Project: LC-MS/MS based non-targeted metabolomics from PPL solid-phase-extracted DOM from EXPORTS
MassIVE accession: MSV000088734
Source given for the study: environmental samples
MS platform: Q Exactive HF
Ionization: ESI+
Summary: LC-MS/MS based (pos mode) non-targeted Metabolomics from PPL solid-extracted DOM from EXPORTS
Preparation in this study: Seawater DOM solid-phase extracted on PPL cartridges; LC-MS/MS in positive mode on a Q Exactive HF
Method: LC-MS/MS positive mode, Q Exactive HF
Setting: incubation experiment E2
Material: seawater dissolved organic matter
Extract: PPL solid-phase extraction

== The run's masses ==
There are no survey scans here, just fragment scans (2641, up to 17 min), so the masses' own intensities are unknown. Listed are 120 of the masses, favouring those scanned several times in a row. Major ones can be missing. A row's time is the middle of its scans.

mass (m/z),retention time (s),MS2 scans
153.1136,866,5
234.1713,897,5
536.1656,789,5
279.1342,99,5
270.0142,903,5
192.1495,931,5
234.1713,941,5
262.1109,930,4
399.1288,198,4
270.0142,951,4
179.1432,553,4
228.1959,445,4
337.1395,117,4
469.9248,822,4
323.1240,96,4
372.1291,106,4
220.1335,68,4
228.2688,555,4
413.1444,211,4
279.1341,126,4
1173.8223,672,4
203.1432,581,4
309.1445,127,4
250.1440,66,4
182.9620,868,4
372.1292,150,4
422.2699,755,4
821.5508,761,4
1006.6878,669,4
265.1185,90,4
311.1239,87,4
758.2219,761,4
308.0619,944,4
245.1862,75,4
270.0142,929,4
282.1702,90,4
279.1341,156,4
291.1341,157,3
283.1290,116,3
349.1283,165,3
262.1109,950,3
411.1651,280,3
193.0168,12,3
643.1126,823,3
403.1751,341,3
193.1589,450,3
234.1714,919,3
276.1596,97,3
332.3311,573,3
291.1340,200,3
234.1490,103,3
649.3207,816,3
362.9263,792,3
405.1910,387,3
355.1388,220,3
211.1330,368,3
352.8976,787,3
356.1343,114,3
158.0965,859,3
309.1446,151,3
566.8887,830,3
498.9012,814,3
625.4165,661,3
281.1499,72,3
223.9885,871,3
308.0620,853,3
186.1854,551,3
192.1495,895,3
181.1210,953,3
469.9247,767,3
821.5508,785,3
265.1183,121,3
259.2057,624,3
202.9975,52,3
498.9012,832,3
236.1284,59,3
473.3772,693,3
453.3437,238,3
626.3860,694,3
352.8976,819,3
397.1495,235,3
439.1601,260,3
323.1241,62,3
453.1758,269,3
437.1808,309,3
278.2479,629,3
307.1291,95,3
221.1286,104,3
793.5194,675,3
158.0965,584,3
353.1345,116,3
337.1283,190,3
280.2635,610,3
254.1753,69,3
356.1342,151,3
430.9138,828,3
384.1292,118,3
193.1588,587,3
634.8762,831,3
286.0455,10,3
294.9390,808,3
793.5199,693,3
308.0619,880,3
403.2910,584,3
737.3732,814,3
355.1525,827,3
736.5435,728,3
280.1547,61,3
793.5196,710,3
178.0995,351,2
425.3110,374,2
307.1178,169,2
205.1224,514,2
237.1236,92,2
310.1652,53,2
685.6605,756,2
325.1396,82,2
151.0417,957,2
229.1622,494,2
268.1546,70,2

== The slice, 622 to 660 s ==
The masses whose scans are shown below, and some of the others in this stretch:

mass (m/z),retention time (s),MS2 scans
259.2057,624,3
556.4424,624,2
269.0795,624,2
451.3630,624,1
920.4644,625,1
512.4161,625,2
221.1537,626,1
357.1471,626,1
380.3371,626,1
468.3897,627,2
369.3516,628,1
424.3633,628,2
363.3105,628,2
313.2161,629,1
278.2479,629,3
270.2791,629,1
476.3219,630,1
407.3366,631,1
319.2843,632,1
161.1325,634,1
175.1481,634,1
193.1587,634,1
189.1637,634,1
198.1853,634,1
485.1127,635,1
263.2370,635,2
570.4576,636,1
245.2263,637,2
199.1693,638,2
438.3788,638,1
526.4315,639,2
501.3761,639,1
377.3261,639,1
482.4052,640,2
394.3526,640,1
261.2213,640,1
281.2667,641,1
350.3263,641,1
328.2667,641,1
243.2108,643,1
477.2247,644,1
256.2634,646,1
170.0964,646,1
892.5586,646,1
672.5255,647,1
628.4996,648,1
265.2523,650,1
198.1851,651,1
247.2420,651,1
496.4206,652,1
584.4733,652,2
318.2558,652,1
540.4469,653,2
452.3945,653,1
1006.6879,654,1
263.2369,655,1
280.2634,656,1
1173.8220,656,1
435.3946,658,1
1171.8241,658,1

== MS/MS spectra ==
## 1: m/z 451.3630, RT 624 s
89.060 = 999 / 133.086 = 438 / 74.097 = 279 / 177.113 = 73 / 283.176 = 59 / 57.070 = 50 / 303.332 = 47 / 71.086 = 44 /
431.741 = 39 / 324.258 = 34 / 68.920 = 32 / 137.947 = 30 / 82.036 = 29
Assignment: [M+H]+ of C24H50O7; a weak lead is Hexaethylene glycol monododecyl ether, CCCCCCCCCCCCOCCOCCOCCOCCOCCOCCO or something close to it.
Annotated peaks: 283.176 C12H27O7+; 71.086 C5H11+; 57.070 C4H9+

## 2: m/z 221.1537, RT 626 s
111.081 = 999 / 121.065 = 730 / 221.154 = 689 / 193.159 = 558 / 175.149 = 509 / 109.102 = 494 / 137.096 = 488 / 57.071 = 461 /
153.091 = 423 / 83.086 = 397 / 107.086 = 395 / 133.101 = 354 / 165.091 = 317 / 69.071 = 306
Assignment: Composition C14H21O2+; not identified further.
Annotated peaks: 221.154 C14H21O2+ precursor; 193.159 C13H21O+ loss of CO; 175.149 C13H19+ loss of CH2O2; 165.091 C10H13O2+ loss of C4H8; 153.091 C9H13O2+ loss of C5H8; 137.096 C9H13O+ loss of C5H8O; 133.101 C10H13+ loss of C4H8O2; 121.065 C8H9O+; 111.081 C7H11O+; 109.102 C8H13+; 107.086 C8H11+; 83.086 C6H11+; 69.071 C5H9+; 57.071 C4H9+

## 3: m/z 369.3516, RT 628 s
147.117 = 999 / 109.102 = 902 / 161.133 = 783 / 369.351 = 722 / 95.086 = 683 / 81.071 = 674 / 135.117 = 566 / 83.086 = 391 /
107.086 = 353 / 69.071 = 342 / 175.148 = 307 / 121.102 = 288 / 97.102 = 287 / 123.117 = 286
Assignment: Composition C27H45+; not identified further.
Annotated peaks: 369.351 C27H45+ precursor; 175.148 C13H19+; 161.133 C12H17+; 147.117 C11H15+; 135.117 C10H15+; 123.117 C9H15+; 121.102 C9H13+; 109.102 C8H13+; 107.086 C8H11+; 97.102 C7H13+; 95.086 C7H11+; 83.086 C6H11+; 81.071 C6H9+; 69.071 C5H9+
Chance of each structure: Cholestan-3-One, CC(C)CCCC(C)C1CCC2C3CCC4CC(=O)CCC4(C)C3CCC12C as [M+H-H2O]+: 18%; 5-beta-cholestan-3-beta,6-beta-diol, CC(C)CCCC(C)C1CCC2C3CC(O)C4CC(O)CCC4(C)C3CCC12C as [M+H-2H2O]+: 7%; 5beta-cholestane-3alpha,7alpha-diol, CC(C)CCCC(C)C1CCC2C3C(O)CC4CC(O)CCC4(C)C3CCC12C as [M+H-2H2O]+: 6%; 5alpha-Hydroxycholesterol, CC(C)CCCC(C)C1CCC2C3CCC4(O)CC(O)CCC4(C)C3CCC12C as [M+H-2H2O]+: 6%; CC(C)CCCC(C)C1CCC2C3CCC4CC(O)CC(O)C4(C)C3CCC12C as [M+H-2H2O]+: 5%; not listed: 58%

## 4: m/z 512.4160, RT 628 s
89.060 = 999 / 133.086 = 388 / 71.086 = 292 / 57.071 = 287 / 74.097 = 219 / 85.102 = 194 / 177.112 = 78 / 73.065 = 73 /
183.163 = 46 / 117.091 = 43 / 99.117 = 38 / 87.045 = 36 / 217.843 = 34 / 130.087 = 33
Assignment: Composition C26H58NO8+; not identified further.
Annotated peaks: 177.112 C8H17O4+; 133.086 C6H13O3+; 117.091 C6H13O2+; 89.060 C4H9O2+; 85.102 C6H13+; 73.065 C4H9O+; 71.086 C5H11+; 57.071 C4H9+

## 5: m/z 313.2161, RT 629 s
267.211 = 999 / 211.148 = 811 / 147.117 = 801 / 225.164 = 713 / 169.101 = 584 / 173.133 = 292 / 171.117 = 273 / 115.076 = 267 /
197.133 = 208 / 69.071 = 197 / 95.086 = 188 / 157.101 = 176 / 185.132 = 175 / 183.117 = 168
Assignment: Composition C21H29O2+; not identified further.
Annotated peaks: 267.211 C20H27+ loss of CH2O2; 225.164 C17H21+ loss of C4H8O2; 211.148 C16H19+; 197.133 C15H17+; 185.132 C14H17+; 183.117 C14H15+; 173.133 C13H17+; 171.117 C13H15+; 169.101 C13H13+; 157.101 C12H13+; 147.117 C11H15+; 115.076 C6H11O2+; 95.086 C7H11+; 69.071 C5H9+

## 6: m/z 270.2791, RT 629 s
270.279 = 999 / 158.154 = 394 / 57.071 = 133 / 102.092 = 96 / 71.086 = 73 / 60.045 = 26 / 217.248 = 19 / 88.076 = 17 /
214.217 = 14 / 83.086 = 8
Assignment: Likely formula C17H35NO ([M+H]+, ion C17H36NO+).
Annotated peaks: 270.279 C17H36NO+ precursor; 158.154 C9H20NO+; 102.092 C5H12NO+; 88.076 C4H10NO+; 71.086 C5H11+; 60.045 C2H6NO+; 57.071 C4H9+
Chance of each structure for C17H35NO [M+H]+: N-(2-ethylhexyl)-3,5,5-trimethylhexanamide, CCCCC(CC)CNC(=O)CC(C)CC(C)(C)C: 15%; CCCCCCCCNC(=O)CC(C)CC(C)(C)C (in silico): 3%; not listed: 82%

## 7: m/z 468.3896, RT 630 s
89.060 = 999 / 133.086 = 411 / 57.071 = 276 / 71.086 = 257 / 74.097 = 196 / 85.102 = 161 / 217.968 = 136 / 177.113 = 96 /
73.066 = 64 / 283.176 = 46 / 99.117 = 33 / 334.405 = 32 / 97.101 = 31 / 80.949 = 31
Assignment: Appears at about the same time as scan 1, and together they fit one molecule, C24H50O7, as [M+H]+ there and [M+NH4]+ here. [M+NH4]+ of C24H50O7; a weak lead is Hexaethylene glycol monododecyl ether, CCCCCCCCCCCCOCCOCCOCCOCCOCCOCCO or something close to it.
Annotated peaks: 283.176 C12H27O7+; 85.102 C6H13+; 73.066 C4H9O+; 71.086 C5H11+; 57.071 C4H9+

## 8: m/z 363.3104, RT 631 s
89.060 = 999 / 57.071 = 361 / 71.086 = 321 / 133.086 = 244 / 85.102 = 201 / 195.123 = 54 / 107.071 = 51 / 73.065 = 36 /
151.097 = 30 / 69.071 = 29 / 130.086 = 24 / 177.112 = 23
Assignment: [M+H]+ of 3,6,9,12-Tetraoxatetracosan-1-ol (C20H42O5); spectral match. CCCCCCCCCCCCOCCOCCOCCOCCO Chain, branch and double-bond positions are not determined.
Annotated peaks: 195.123 C8H19O5+; 151.097 C6H15O4+; 107.071 C4H11O3+; 85.102 C6H13+; 73.065 C4H9O+; 71.086 C5H11+; 69.071 C5H9+; 57.071 C4H9+

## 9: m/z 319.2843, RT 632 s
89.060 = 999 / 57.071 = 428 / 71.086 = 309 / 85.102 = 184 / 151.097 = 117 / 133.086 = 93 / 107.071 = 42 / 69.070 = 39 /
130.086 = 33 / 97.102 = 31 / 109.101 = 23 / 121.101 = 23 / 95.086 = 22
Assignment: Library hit: Triethylene Glycol Monododecyl Ether; C18H38O4; [M+H]+; CCCCCCCCCCCCOCCOCCOCCO. Chain, branch and double-bond positions are not determined.
Annotated peaks: 151.097 C6H15O4+; 107.071 C4H11O3+; 97.102 C7H13+; 85.102 C6H13+; 71.086 C5H11+; 57.071 C4H9+

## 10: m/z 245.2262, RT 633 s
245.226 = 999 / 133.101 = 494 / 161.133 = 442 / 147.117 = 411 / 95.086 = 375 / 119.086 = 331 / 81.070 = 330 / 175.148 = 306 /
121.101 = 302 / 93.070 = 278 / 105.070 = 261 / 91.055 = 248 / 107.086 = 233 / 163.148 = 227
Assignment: Composition C18H29+; not identified further.
Annotated peaks: 245.226 C18H29+ precursor; 175.148 C13H19+ loss of C5H10; 163.148 C12H19+ loss of C6H10; 161.133 C12H17+ loss of C6H12; 147.117 C11H15+ loss of C7H14; 133.101 C10H13+; 121.101 C9H13+; 119.086 C9H11+; 107.086 C8H11+; 105.070 C8H9+; 95.086 C7H11+; 93.070 C7H9+; 91.055 C7H7+; 81.070 C6H9+
Chance of each structure for C18H30O [M+H-H2O]+: octadeca-7,9,12,15-tetraen-6-ol, CCC=CCC=CCC=CC=CC(O)CCCCC: 44%; octadeca-3,6,10,12-tetraen-9-ol, CCC=CCC=CCC(O)C=CC=CCCCCC: 6%; octadeca-4,6,9,12-tetraen-3-ol, CCCCCC=CCC=CCC=CC=CC(O)CC: 4%; not listed: 46%

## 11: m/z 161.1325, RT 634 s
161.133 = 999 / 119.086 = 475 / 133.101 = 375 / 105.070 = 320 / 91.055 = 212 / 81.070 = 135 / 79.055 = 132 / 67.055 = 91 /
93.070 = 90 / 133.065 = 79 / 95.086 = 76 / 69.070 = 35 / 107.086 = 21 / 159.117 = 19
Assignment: Composition C12H17+; not identified further. Possibly formed in the source.
Annotated peaks: 161.133 C12H17+ precursor; 133.101 C10H13+ loss of C2H4; 119.086 C9H11+ loss of C3H6; 107.086 C8H11+ loss of C4H6; 105.070 C8H9+ loss of C4H8; 95.086 C7H11+ loss of C5H6; 93.070 C7H9+ loss of C5H8; 91.055 C7H7+ loss of C5H10; 81.070 C6H9+ loss of C6H8; 79.055 C6H7+ loss of C6H10; 69.070 C5H9+ loss of C7H8; 67.055 C5H7+ loss of C7H10

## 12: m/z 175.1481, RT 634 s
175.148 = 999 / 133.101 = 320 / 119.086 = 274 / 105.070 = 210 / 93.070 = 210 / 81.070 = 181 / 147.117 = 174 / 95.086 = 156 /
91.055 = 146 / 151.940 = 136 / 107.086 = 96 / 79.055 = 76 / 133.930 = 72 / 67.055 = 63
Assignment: Composition C13H19+; not identified further.
Annotated peaks: 175.148 C13H19+ precursor; 147.117 C11H15+ loss of C2H4; 133.101 C10H13+ loss of C3H6; 119.086 C9H11+ loss of C4H8; 107.086 C8H11+ loss of C5H8; 105.070 C8H9+ loss of C5H10; 95.086 C7H11+ loss of C6H8; 93.070 C7H9+ loss of C6H10; 91.055 C7H7+ loss of C6H12; 81.070 C6H9+ loss of C7H10; 79.055 C6H7+ loss of C7H12; 67.055 C5H7+

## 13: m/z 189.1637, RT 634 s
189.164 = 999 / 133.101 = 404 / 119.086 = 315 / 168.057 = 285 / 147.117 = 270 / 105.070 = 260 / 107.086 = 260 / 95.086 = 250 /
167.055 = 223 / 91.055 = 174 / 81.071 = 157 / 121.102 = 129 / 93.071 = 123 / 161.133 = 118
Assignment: Composition C14H21+; not identified further.
Annotated peaks: 189.164 C14H21+ precursor; 161.133 C12H17+ loss of C2H4; 147.117 C11H15+ loss of C3H6; 133.101 C10H13+ loss of C4H8; 121.102 C9H13+ loss of C5H8; 119.086 C9H11+ loss of C5H10; 107.086 C8H11+ loss of C6H10; 105.070 C8H9+ loss of C6H12; 95.086 C7H11+ loss of C7H10; 93.071 C7H9+ loss of C7H12; 91.055 C7H7+ loss of C7H14; 81.071 C6H9+

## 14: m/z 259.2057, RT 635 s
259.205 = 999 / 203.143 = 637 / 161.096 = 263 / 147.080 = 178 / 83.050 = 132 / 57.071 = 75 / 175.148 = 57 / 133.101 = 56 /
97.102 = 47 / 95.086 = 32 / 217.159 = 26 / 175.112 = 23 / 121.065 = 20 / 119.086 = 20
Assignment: Composition C18H27O+; not identified further.
Annotated peaks: 259.205 C18H27O+ precursor; 217.159 C15H21O+ loss of C3H6; 203.143 C14H19O+ loss of C4H8; 175.148 C13H19+ loss of C5H8O; 161.096 C11H13O+ loss of C7H14; 147.080 C10H11O+; 133.101 C10H13+; 97.102 C7H13+; 95.086 C7H11+; 83.050 C5H7O+; 57.071 C4H9+

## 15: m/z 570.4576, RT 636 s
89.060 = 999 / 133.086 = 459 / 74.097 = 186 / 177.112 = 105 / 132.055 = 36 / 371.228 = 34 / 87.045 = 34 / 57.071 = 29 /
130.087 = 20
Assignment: Likely formula C29H60O9 ([M+NH4]+, ion C29H64NO9+).
Annotated peaks: 177.112 C8H17O4+; 133.086 C6H13O3+; 89.060 C4H9O2+
Chance of each structure for C29H60O9 [M+NH4]+: CCCCCCCCCCCC(C)OCCOCCOCCOCCOCCOCCOCCOCCO: 26%; CCCCCCCCCCCCCOCCOCCOCCOCCOCCOCCOCCOCCO: 14%; CCCCCCCCCCC(CC)OCCOCCOCCOCCOCCOCCOCCOCCO (in silico): 4%; CCCCCCC(CCCCCC)OCCOCCOCCOCCOCCOCCOCCOCCO (in silico): 3%; not listed: 53%

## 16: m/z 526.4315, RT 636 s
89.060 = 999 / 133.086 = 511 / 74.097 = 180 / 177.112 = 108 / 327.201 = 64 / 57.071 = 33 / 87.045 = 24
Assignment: Likely formula C27H56O8 ([M+NH4]+, ion C27H60NO8+). Class: Organooxygen compounds.
Chance of each structure for C27H56O8 [M+NH4]+: CCCCCCCCCCCCCOCCOCCOCCOCCOCCOCCOCCO: 19%; CCCCCCCCCCCC(C)OCCOCCOCCOCCOCCOCCOCCO (in silico): 10%; not listed: 71%

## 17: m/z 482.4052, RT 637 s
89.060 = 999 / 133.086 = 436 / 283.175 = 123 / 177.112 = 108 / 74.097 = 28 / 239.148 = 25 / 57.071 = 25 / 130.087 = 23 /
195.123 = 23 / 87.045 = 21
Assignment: Likely formula C25H52O7 ([M+NH4]+, ion C25H56NO7+).
Chance of each structure for C25H52O7 [M+NH4]+: CCCCCCCCCCCCCOCCOCCOCCOCCOCCOCCO: 21%; CCCCCCCCCCCC(C)OCCOCCOCCOCCOCCOCCO (in silico): 12%; CC(C)CCCCCCCCCCOCCOCCOCCOCCOCCOCCO: 3%; not listed: 64%

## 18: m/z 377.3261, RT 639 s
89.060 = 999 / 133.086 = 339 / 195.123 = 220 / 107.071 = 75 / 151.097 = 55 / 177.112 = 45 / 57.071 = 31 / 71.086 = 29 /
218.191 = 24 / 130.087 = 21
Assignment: [M+H]+ of C21H44O5; a weak lead is 2-[2-[2-(2-tridecoxyethoxy)ethoxy]ethoxy]ethanol, CCCCCCCCCCCCCOCCOCCOCCOCCO or something close to it. Class: Organooxygen compounds.
Annotated peaks: 195.123 C8H19O5+; 151.097 C6H15O4+; 107.071 C4H11O3+

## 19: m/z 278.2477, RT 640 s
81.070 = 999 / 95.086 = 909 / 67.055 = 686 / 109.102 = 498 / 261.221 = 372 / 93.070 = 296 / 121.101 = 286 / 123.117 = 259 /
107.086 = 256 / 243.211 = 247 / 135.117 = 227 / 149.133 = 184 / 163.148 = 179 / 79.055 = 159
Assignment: Composition C18H32NO+; not identified further.
Annotated peaks: 261.221 C18H29O+ loss of NH3; 243.211 C18H27+ loss of H2O + NH3; 163.148 C12H19+; 149.133 C11H17+; 135.117 C10H15+; 123.117 C9H15+; 121.101 C9H13+; 109.102 C8H13+; 107.086 C8H11+; 95.086 C7H11+; 93.070 C7H9+; 81.070 C6H9+; 79.055 C6H7+; 67.055 C5H7+

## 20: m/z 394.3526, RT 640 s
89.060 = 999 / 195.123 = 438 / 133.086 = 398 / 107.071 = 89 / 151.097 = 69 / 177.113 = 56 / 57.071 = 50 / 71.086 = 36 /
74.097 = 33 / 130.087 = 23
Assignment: Appears at about the same time as scan 18, and together they fit one molecule, C21H44O5, as [M+H]+ there and [M+NH4]+ here. So this ion is probably C21H48NO5+.
Annotated peaks: 195.123 C8H19O5+; 151.097 C6H15O4+; 107.071 C4H11O3+; 57.071 C4H9+
Chance of each structure for C21H44O5 [M+NH4]+: 2-[2-[2-(2-tridecoxyethoxy)ethoxy]ethoxy]ethanol, CCCCCCCCCCCCCOCCOCCOCCOCCO: 13%; 2-[2-[2-(2-tridecan-7-yloxyethoxy)ethoxy]ethoxy]ethanol, CCCCCCC(CCCCCC)OCCOCCOCCOCCO: 6%; CCCCCCCCCCCC(C)OCCOCCOCCOCCO (in silico): 4%; not listed: 77%

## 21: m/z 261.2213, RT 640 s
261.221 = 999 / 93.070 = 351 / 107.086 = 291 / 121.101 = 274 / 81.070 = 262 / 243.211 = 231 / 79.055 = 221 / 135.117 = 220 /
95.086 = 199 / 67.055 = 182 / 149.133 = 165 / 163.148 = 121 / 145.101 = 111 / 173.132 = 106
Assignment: Composition C18H29O+; not identified further.
Annotated peaks: 261.221 C18H29O+ precursor; 243.211 C18H27+ loss of H2O; 173.132 C13H17+ loss of C5H12O; 163.148 C12H19+ loss of C6H10O; 149.133 C11H17+; 145.101 C11H13+; 135.117 C10H15+; 121.101 C9H13+; 107.086 C8H11+; 95.086 C7H11+; 93.070 C7H9+; 81.070 C6H9+; 79.055 C6H7+; 67.055 C5H7+

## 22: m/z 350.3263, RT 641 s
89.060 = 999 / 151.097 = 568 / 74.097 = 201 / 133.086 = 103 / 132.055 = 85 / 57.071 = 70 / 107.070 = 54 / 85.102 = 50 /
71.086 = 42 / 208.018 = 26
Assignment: Composition C19H44NO4+; not identified further. Class: Organooxygen compounds.
Annotated peaks: 151.097 C6H15O4+; 107.070 C4H11O3+; 85.102 C6H13+; 71.086 C5H11+; 57.071 C4H9+

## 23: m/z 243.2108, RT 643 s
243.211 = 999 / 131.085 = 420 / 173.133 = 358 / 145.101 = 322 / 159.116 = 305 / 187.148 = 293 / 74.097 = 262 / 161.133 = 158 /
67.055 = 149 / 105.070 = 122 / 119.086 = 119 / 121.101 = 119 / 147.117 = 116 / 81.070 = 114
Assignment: Composition C18H27+; not identified further.
Annotated peaks: 243.211 C18H27+ precursor; 187.148 C14H19+ loss of C4H8; 173.133 C13H17+ loss of C5H10; 161.133 C12H17+ loss of C6H10; 159.116 C12H15+ loss of C6H12; 147.117 C11H15+ loss of C7H12; 145.101 C11H13+ loss of C7H14; 131.085 C10H11+; 121.101 C9H13+; 119.086 C9H11+; 105.070 C8H9+; 81.070 C6H9+; 67.055 C5H7+
Chance of each structure for C18H28O [M+H-H2O]+: CCC=CCC=CCC=CC=CC(O)CC=CCC (in silico): 4%; CCC=CCC=CC=CC(O)CC=CCC=CCC (in silico): 3%; CCC=CCC=CCC=CCC=CC=CC(O)CC (in silico): 3%; not listed: 90%

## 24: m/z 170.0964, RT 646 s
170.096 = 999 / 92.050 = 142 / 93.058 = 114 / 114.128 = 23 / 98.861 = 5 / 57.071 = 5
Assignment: Composition C12H12N+; not identified further. Class: Benzene and substituted derivatives.
Annotated peaks: 170.096 C12H12N+ precursor; 93.058 C6H7N+•; 92.050 C6H6N+ loss of C6H6

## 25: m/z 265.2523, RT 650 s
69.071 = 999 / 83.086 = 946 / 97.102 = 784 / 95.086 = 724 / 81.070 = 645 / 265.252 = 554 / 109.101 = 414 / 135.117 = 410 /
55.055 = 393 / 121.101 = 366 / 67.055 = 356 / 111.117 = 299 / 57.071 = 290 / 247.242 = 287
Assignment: Composition C18H33O+; not identified further.
Annotated peaks: 265.252 C18H33O+ precursor; 247.242 C18H31+ loss of H2O; 135.117 C10H15+; 121.101 C9H13+; 111.117 C8H15+; 109.101 C8H13+; 97.102 C7H13+; 95.086 C7H11+; 83.086 C6H11+; 81.070 C6H9+; 69.071 C5H9+; 67.055 C5H7+; 57.071 C4H9+; 55.055 C4H7+

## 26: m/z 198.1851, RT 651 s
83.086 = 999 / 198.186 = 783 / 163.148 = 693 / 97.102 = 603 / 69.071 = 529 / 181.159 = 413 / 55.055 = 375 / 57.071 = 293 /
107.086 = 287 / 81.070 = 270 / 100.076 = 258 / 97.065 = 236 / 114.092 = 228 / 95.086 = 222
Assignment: Composition C12H24NO+; not identified further. Class: Fatty Acyls.
Annotated peaks: 198.186 C12H24NO+ precursor; 181.159 C12H21O+ loss of NH3; 163.148 C12H19+ loss of H2O + NH3; 114.092 C6H12NO+ loss of C6H12; 107.086 C8H11+; 100.076 C5H10NO+ loss of C7H14; 97.102 C7H13+; 97.065 C6H9O+; 95.086 C7H11+; 83.086 C6H11+; 81.070 C6H9+; 69.071 C5H9+; 57.071 C4H9+; 55.055 C4H7+

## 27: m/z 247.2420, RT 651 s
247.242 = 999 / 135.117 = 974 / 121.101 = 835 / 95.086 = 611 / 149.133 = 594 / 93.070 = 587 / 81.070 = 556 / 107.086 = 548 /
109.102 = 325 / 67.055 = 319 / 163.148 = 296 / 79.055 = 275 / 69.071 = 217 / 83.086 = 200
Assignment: Composition C18H31+; not identified further.
Annotated peaks: 247.242 C18H31+ precursor; 163.148 C12H19+ loss of C6H12; 149.133 C11H17+ loss of C7H14; 135.117 C10H15+; 121.101 C9H13+; 109.102 C8H13+; 107.086 C8H11+; 95.086 C7H11+; 93.070 C7H9+; 83.086 C6H11+; 81.070 C6H9+; 79.055 C6H7+; 69.071 C5H9+; 67.055 C5H7+

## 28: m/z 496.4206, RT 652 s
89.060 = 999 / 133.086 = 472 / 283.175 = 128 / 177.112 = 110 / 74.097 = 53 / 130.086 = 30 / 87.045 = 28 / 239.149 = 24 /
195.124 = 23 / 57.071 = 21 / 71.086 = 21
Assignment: Likely formula C26H54O7 ([M+NH4]+, ion C26H58NO7+). Class: Organooxygen compounds.
Annotated peaks: 283.175 C12H27O7+

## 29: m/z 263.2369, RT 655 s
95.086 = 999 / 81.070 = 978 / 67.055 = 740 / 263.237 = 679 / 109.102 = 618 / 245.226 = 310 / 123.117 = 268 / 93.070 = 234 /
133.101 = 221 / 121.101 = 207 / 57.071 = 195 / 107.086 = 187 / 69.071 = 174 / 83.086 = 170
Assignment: Composition C18H31O+; not identified further.
Annotated peaks: 263.237 C18H31O+ precursor; 245.226 C18H29+ loss of H2O; 133.101 C10H13+; 123.117 C9H15+; 121.101 C9H13+; 109.102 C8H13+; 107.086 C8H11+; 95.086 C7H11+; 93.070 C7H9+; 83.086 C6H11+; 81.070 C6H9+; 69.071 C5H9+; 67.055 C5H7+; 57.071 C4H9+

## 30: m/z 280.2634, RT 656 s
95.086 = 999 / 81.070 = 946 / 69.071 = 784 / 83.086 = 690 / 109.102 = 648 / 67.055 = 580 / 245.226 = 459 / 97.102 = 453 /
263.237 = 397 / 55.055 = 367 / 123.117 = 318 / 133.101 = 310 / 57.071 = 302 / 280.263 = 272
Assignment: Tentatively the lipid FA 18:2 amide (C18H33NO, [M+H]+).
Annotated peaks: 280.263 C18H34NO+ precursor; 263.237 C18H31O+ loss of NH3; 245.226 C18H29+ loss of H2O + NH3; 133.101 C10H13+; 123.117 C9H15+; 109.102 C8H13+; 97.102 C7H13+; 95.086 C7H11+; 83.086 C6H11+; 81.070 C6H9+; 69.071 C5H9+; 67.055 C5H7+; 57.071 C4H9+; 55.055 C4H7+

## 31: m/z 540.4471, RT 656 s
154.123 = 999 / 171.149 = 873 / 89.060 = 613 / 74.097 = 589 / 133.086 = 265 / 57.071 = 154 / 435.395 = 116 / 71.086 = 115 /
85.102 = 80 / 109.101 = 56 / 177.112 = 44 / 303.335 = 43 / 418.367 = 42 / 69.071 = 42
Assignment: Composition C28H62NO8+; not identified further.
Annotated peaks: 154.123 C9H16NO+; 109.101 C8H13+; 85.102 C6H13+; 71.086 C5H11+; 69.071 C5H9+; 57.071 C4H9+

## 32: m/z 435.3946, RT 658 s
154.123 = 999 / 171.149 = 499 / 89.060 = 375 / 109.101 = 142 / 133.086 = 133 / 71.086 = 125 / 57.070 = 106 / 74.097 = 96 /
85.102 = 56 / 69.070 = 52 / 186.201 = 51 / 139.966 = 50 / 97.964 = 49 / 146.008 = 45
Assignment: Likely formula C27H50N2O2 ([M+H]+, ion C27H51N2O2+).
Annotated peaks: 171.149 C9H19N2O+; 154.123 C9H16NO+; 109.101 C8H13+; 85.102 C6H13+; 74.097 C4H12N+; 71.086 C5H11+; 69.070 C5H9+; 57.070 C4H9+

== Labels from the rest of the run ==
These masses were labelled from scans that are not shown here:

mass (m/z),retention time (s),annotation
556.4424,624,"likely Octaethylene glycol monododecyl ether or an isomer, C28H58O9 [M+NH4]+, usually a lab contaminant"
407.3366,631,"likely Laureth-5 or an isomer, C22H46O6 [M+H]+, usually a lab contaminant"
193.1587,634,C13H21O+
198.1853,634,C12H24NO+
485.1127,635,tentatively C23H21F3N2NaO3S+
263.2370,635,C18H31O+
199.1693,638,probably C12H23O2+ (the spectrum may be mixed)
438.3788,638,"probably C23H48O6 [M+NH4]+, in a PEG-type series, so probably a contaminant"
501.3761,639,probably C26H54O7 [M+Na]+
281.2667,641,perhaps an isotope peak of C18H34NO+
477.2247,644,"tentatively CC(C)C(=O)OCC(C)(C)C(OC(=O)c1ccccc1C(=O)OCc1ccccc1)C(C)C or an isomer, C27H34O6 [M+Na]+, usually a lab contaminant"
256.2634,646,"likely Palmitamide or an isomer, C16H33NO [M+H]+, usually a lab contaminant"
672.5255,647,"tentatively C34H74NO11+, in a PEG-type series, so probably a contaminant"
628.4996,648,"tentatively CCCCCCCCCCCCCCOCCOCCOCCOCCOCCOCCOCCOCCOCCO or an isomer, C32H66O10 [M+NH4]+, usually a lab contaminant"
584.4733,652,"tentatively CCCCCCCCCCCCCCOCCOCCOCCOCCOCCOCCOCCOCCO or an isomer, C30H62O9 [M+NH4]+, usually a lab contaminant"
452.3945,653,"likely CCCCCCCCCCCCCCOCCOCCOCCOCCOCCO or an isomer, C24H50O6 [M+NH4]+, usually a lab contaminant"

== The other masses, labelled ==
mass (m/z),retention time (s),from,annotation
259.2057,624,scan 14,C18H27O+
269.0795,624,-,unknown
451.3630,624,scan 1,"tentatively Hexaethylene glycol monododecyl ether or an isomer, C24H50O7 [M+H]+, usually a lab contaminant"
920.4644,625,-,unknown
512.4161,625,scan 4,"C26H58NO8+, in a PEG-type series, so probably a contaminant"
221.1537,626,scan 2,C14H21O2+
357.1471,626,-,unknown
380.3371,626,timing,"probably [M+NH4]+ of the molecule that gives 363.3105 (putatively 3,6,9,12-Tetraoxatetracosan-1-ol or an isomer), usually a lab contaminant"
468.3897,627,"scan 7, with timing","probably [M+NH4]+ of the molecule that gives 451.3630 (tentatively Hexaethylene glycol monododecyl ether or an isomer), usually a lab contaminant"
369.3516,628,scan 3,C27H45+
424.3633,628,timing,"probably [M+NH4]+ of the molecule that gives 407.3366 (likely Laureth-5 or an isomer), usually a lab contaminant"
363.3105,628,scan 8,"putatively 3,6,9,12-Tetraoxatetracosan-1-ol or an isomer, C20H42O5 [M+H]+, usually a lab contaminant"
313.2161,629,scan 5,C21H29O2+
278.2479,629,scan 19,C18H32NO+
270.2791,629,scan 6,probably C17H35NO [M+H]+
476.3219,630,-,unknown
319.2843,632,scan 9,"putatively Triethylene Glycol Monododecyl Ether or an isomer, C18H38O4 [M+H]+, usually a lab contaminant"
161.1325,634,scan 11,C12H17+
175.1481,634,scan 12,C13H19+
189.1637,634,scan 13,C14H21+
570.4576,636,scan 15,"probably C29H60O9 [M+NH4]+, in a PEG-type series, so probably a contaminant"
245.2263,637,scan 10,C18H29+
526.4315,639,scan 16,"probably C27H56O8 [M+NH4]+, in a PEG-type series, so probably a contaminant"
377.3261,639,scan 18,"tentatively 2-[2-[2-(2-tridecoxyethoxy)ethoxy]ethoxy]ethanol or an isomer, C21H44O5 [M+H]+, usually a lab contaminant"
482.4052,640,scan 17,"probably C25H52O7 [M+NH4]+, in a PEG-type series, so probably a contaminant"
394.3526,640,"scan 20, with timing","probably [M+NH4]+ of the molecule that gives 377.3261 (C21H44O5), usually a lab contaminant"
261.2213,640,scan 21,C18H29O+
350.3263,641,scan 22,"C19H44NO4+, in a PEG-type series, so probably a contaminant"
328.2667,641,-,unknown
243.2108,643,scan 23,C18H27+
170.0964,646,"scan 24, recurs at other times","C12H12N+ (perhaps background, or a peak's tail)"
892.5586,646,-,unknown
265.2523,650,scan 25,C18H33O+
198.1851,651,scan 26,C12H24NO+
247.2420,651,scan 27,C18H31+
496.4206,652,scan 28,"probably C26H54O7 [M+NH4]+, in a PEG-type series, so probably a contaminant"
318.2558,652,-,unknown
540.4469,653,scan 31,"C28H62NO8+, in a PEG-type series, so probably a contaminant"
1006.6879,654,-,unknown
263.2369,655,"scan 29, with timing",probably [M+H-NH3]+ of the molecule that gives 280.2634 (tentatively FA 18:2 amide)
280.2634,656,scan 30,"tentatively FA 18:2 amide, C18H33NO [M+H]+"
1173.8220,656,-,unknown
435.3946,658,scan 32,probably C27H50N2O2 [M+H]+
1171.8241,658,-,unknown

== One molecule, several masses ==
- At 624 s, 2 masses probably come from one molecule, tentatively Hexaethylene glycol monododecyl ether or an isomer (C24H50O7), usually a lab contaminant: 451.3630 [M+H]+ and 468.3897 [M+NH4]+.
- At 628 s, 2 masses probably come from one molecule, putatively 3,6,9,12-Tetraoxatetracosan-1-ol or an isomer (C20H42O5), usually a lab contaminant: 363.3105 [M+H]+ and 380.3371 [M+NH4]+.
- At 631 s, 2 masses probably come from one molecule, likely Laureth-5 or an isomer (C22H46O6), usually a lab contaminant: 407.3366 [M+H]+ and 424.3633 [M+NH4]+.
- At 639 s, 2 masses probably come from one molecule, tentatively 2-[2-[2-(2-tridecoxyethoxy)ethoxy]ethoxy]ethanol or an isomer (C21H44O5), usually a lab contaminant: 377.3261 [M+H]+ and 394.3526 [M+NH4]+.
- At 656 s, 2 masses probably come from one molecule, tentatively FA 18:2 amide (C18H33NO): 280.2634 [M+H]+ and 263.2369 [M+H-NH3]+.